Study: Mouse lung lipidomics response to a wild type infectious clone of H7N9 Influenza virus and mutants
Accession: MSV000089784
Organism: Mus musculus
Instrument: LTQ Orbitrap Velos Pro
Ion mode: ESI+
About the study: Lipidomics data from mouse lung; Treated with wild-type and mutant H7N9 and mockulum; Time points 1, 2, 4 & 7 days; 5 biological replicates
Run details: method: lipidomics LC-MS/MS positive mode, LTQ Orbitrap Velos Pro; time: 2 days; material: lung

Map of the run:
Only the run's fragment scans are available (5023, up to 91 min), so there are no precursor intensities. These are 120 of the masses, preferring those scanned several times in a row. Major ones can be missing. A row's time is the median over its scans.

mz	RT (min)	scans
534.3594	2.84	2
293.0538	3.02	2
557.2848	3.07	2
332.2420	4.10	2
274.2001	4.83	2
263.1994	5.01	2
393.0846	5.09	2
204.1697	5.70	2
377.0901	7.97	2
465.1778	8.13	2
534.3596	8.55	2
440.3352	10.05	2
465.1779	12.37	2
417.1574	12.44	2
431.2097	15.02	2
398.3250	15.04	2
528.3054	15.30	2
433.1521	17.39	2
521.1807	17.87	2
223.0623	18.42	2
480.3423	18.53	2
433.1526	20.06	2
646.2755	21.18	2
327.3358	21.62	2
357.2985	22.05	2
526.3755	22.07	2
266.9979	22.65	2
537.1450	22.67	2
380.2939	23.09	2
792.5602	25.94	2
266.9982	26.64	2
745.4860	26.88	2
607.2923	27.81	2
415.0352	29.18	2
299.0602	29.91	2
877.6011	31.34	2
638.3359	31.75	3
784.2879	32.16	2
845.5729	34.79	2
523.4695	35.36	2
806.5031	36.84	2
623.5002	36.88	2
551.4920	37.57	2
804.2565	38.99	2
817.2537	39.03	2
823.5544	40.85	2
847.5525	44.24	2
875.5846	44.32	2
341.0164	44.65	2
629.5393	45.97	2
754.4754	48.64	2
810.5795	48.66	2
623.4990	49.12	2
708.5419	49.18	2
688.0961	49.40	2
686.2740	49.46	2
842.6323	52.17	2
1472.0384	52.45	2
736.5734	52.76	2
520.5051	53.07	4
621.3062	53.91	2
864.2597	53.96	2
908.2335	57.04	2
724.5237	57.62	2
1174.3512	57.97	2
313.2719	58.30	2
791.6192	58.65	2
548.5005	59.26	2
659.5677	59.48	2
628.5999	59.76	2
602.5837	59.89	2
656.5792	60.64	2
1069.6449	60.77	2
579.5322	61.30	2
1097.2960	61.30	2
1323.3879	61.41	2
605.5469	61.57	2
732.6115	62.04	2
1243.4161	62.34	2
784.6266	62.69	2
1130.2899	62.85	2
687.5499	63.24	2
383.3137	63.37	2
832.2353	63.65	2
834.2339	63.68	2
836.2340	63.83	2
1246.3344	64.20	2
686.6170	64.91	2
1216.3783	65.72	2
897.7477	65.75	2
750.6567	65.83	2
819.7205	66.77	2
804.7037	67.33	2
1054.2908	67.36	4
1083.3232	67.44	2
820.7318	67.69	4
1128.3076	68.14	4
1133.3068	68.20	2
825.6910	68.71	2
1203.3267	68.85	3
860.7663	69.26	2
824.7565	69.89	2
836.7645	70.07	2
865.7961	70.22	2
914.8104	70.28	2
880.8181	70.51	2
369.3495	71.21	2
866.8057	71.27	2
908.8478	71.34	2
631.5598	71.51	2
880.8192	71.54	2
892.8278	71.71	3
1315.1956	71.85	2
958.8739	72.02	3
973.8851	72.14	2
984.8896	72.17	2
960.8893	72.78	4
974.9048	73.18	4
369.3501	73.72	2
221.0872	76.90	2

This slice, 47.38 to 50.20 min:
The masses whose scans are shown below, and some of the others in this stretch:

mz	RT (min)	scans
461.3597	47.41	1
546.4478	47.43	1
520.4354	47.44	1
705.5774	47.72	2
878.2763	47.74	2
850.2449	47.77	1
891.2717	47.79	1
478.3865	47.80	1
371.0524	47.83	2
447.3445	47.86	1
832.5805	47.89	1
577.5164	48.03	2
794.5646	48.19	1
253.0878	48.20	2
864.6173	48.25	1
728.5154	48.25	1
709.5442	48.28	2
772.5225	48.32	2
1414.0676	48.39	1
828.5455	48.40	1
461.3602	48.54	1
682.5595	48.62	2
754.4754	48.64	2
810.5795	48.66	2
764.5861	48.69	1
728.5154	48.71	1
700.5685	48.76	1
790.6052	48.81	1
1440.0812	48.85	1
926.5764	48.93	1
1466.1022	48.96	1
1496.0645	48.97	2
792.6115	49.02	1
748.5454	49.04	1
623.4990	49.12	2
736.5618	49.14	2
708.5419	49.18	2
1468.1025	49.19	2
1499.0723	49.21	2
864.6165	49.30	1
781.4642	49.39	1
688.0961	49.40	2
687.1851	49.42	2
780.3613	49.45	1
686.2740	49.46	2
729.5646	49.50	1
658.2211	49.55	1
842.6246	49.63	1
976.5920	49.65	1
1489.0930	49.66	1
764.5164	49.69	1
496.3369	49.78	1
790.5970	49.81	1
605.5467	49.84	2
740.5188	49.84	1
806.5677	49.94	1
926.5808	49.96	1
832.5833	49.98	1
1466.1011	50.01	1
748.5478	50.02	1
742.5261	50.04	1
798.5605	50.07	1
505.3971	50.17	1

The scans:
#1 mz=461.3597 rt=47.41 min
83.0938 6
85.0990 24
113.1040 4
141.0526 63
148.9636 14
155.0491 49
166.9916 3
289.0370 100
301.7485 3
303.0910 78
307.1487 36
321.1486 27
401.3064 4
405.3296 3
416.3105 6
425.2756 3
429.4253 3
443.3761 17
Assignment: Best ion formula, uncertain: C29H49O4+. This scan alone may not settle the call. Some main peaks are unassigned, so the spectrum may be mixed.

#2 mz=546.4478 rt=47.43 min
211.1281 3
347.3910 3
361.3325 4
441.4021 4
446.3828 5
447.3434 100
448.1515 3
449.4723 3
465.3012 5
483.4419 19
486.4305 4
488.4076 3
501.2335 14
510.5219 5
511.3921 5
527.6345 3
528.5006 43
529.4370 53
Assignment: Best ion formula, uncertain: C34H60NO4+.
Fragment ions:
  486.4305: C32H56NO2+ (C2H4O2 lost)
  483.4419: C33H57NO+•
  447.3434: C28H47O4+ (C6H13N lost)

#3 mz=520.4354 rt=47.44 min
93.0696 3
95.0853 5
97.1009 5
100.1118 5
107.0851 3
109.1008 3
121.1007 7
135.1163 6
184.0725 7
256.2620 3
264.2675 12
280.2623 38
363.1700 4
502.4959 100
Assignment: Fragments with one fitting formula: 135.1163 C10H15+, 121.1007 C9H13+, 100.1118 C6H14N+, 95.0853 C7H11+.

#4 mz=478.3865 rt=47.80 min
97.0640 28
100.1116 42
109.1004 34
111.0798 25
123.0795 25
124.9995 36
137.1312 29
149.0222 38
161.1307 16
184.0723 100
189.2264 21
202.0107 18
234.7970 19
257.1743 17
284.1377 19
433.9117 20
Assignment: Fragments with one fitting formula: 109.1004 C8H13+, 100.1116 C6H14N+.

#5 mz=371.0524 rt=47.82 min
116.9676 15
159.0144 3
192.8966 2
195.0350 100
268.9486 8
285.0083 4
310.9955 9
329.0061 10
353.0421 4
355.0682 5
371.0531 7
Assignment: Likely metal adduct ion. This scan alone may not settle the call.

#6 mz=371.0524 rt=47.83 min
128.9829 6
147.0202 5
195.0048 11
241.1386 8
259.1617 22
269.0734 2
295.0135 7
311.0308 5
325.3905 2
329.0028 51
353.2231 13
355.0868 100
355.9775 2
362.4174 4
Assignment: Likely metal adduct ion. This scan alone may not settle the call.

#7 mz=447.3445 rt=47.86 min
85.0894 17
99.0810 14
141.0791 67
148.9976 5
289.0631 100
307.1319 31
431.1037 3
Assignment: Best ion formula, uncertain: C28H47O4+. Some main peaks are unassigned, so the spectrum may be mixed.

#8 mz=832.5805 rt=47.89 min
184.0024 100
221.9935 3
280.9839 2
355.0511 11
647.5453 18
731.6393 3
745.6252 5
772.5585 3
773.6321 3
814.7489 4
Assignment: Likely the lipid PC 40:7 (C48H82NO8P, [M+H]+).

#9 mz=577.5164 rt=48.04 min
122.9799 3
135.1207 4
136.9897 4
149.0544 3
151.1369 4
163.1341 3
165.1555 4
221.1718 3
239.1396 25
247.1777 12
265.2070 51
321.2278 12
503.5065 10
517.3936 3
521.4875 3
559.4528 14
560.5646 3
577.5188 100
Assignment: Composition C37H69O4+; not identified further. This scan alone may not settle the call. Some main peaks are unassigned, so the spectrum may be mixed.

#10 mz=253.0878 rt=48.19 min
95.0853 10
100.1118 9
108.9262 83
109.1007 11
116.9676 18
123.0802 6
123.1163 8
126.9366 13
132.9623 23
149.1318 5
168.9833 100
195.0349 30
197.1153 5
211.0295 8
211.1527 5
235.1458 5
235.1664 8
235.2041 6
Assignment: Fragments with one fitting formula: 149.1318 C11H17+, 123.1163 C9H15+, 123.0802 C8H11O+, 109.1007 C8H13+, 95.0853 C7H11+.

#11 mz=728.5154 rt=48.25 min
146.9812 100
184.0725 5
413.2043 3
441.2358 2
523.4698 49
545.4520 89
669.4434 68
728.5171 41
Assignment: C38H76NNaO8P+; most likely C38H76NO8P as [M+Na]+. No structure assigned. Class: Glycerophospholipids.
Fragment ions:
  728.5171: precursor
  669.4434: C35H67NaO8P+ (C3H9N lost)
  146.9812: C2H5NaO4P+

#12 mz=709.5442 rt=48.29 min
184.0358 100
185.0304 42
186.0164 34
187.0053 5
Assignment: Best ion formula, uncertain: C37H78N2O8P+.
Fragment ions:
  186.0164: C3H9NO6P+
  185.0304: C7H7NO5+•
  184.0358: C4H11NO5P+

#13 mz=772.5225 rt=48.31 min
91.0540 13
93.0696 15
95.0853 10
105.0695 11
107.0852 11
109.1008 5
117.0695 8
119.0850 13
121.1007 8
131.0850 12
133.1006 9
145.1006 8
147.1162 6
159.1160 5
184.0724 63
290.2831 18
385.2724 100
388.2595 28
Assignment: Composition C45H75NO7P+; not identified further.
Fragment ions:
  388.2595: C20H39NO4P+
  385.2724: C25H37O3+
  290.2831: C20H36N+
  184.0724: C5H15NO4P+
  159.1160: C12H15+
  147.1162: C11H15+
  145.1006: C11H13+
  133.1006: C10H13+
  131.0850: C10H11+
  121.1007: C9H13+
  119.0850: C9H11+
  117.0695: C9H9+
  109.1008: C8H13+
  107.0852: C8H11+
  105.0695: C8H9+
  95.0853: C7H11+
  93.0696: C7H9+
  91.0540: C7H7+

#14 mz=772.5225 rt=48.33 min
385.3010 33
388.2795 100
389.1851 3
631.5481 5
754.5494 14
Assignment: Composition C45H75NO7P+; not identified further. This scan alone may not settle the call.

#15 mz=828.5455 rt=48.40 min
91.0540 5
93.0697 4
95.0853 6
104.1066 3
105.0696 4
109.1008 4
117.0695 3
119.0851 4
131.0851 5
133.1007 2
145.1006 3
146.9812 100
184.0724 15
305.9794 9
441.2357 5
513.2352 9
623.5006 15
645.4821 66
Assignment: [M+Na]+ of PC 38:6, C46H80NO8P.
Fragment ions:
  513.2352: C27H39NaO6P+
  441.2357: C21H39NaO6P+
  146.9812: C2H5NaO4P+
  131.0851: C10H11+
  95.0853: C7H11+
  91.0540: C7H7+

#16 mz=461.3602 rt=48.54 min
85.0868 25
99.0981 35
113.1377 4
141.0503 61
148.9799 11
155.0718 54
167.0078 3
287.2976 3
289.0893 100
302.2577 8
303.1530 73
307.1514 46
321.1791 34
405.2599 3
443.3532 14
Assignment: Best ion formula, uncertain: C29H49O4+. This scan alone may not settle the call. Some main peaks are unassigned, so the spectrum may be mixed.

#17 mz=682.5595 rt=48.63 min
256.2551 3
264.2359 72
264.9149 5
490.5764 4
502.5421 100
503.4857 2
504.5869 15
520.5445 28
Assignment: Likely inorganic or metal-containing ion.

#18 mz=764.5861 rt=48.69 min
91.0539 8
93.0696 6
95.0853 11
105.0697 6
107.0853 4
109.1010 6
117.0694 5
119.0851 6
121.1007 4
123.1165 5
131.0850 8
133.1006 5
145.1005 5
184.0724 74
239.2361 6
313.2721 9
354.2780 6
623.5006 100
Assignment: Fragments with one fitting formula: 133.1006 C10H13+, 131.0850 C10H11+, 119.0851 C9H11+, 109.1010 C8H13+, 105.0697 C8H9+, 95.0853 C7H11+, 93.0696 C7H9+, 91.0539 C7H7+.

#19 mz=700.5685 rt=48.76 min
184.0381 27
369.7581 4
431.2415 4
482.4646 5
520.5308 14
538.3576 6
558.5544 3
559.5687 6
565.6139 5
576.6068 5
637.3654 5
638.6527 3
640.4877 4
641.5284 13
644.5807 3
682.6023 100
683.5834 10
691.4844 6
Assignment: Best ion formula, uncertain: C40H78NO8+. Some main peaks are unassigned, so the spectrum may be mixed.

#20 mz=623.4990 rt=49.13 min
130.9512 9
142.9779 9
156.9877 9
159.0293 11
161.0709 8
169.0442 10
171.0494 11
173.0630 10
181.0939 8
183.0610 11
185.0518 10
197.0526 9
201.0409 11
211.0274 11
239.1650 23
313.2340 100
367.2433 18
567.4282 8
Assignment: Composition C41H67O4+; not identified further. This scan alone may not settle the call. Some main peaks are unassigned, so the spectrum may be mixed.

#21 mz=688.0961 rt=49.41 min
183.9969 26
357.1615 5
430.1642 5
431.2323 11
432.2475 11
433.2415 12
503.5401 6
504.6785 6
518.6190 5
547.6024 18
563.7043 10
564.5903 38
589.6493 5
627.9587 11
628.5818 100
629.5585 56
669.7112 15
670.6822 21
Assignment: Likely inorganic or metal-containing ion.

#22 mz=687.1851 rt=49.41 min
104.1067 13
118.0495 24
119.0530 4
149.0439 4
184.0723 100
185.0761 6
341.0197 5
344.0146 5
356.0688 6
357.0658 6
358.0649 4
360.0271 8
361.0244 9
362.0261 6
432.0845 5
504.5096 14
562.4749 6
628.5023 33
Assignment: Fragments with one fitting formula: 118.0495 C4H8NO3+, 104.1067 C5H14NO+.

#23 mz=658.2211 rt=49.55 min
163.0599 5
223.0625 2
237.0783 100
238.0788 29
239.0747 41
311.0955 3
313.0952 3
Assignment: Formula candidates: C31H36N3O13+, score 0.13.

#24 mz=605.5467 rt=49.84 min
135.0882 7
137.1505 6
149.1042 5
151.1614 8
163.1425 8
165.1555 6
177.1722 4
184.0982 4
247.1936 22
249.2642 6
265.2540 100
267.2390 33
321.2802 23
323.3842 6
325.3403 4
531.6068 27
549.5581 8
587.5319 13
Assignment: Best ion formula, uncertain: C39H73O4+.

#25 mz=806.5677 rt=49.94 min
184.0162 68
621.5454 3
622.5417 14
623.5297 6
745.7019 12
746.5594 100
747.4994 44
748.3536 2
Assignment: Best ion formula, uncertain: C46H81NO8P+. This scan alone may not settle the call.

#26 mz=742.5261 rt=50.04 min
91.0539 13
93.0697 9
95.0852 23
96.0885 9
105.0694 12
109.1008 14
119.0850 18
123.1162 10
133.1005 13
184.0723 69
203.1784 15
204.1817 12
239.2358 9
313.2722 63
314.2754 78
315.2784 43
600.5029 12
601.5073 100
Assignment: Losses from the precursor: C2H8NO4P to 601.5073. Fragments with one fitting formula: 133.1005 C10H13+, 123.1162 C9H15+, 119.0850 C9H11+, 109.1008 C8H13+, 105.0694 C8H9+, 95.0852 C7H11+, 93.0697 C7H9+, 91.0539 C7H7+.

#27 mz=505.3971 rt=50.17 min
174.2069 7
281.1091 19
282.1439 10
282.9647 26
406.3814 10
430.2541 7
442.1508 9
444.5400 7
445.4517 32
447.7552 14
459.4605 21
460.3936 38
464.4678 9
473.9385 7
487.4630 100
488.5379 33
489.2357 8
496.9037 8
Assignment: Best ion formula, uncertain: C30H53N2O4+. This scan alone may not settle the call. Some main peaks are unassigned, so the spectrum may be mixed.

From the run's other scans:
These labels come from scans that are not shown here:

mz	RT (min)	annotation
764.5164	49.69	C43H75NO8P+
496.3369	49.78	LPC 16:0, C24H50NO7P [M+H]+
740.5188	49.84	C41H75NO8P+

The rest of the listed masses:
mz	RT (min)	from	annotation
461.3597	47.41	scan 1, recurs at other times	tentatively C29H49O4+ (the spectrum may be mixed) (perhaps background, or a peak's tail)
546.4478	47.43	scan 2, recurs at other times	tentatively C34H60NO4+ (perhaps background, or a peak's tail)
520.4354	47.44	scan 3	unknown
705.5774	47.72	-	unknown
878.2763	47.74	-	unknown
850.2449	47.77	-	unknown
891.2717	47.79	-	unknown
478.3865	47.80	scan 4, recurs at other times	unknown (perhaps background, or a peak's tail)
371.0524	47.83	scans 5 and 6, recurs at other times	probably a metal adduct ion (perhaps background, or a peak's tail)
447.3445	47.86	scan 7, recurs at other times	tentatively C28H47O4+ (the spectrum may be mixed) (perhaps background, or a peak's tail)
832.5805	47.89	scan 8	likely PC 40:7, C48H82NO8P [M+H]+
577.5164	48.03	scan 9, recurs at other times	probably C37H69O4+ (the spectrum may be mixed) (perhaps background, or a peak's tail)
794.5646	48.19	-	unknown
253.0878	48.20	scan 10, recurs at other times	unknown (perhaps background, or a peak's tail)
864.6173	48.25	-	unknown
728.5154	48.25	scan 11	probably C38H76NO8P [M+Na]+
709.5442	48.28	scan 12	tentatively C37H78N2O8P+
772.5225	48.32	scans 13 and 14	C45H75NO7P+
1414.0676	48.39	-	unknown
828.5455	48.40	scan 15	PC 38:6, C46H80NO8P [M+Na]+
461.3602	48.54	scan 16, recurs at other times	tentatively C29H49O4+ (the spectrum may be mixed) (perhaps background, or a peak's tail)
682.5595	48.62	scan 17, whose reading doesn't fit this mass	unknown
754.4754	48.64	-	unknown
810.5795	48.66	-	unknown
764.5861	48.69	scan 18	unknown
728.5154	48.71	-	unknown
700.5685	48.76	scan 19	tentatively C40H78NO8+ (the spectrum may be mixed)
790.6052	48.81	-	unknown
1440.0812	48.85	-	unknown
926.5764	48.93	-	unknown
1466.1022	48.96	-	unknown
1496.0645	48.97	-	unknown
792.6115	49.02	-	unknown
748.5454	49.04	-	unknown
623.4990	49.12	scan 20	probably C41H67O4+ (the spectrum may be mixed)
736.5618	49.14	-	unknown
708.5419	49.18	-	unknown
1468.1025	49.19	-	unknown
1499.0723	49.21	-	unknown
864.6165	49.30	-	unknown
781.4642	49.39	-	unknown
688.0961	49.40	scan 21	probably an inorganic or metal-containing ion
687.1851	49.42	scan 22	unknown
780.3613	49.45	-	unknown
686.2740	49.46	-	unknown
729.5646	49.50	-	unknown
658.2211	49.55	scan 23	unknown
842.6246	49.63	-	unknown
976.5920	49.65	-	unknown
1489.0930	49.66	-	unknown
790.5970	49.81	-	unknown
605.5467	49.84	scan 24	tentatively C39H73O4+
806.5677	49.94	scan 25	tentatively C46H81NO8P+
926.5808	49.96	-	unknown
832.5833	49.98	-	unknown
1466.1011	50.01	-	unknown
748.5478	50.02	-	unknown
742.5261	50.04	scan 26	unknown
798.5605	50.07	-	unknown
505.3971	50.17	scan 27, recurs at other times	tentatively C30H53N2O4+ (the spectrum may be mixed) (perhaps background, or a peak's tail)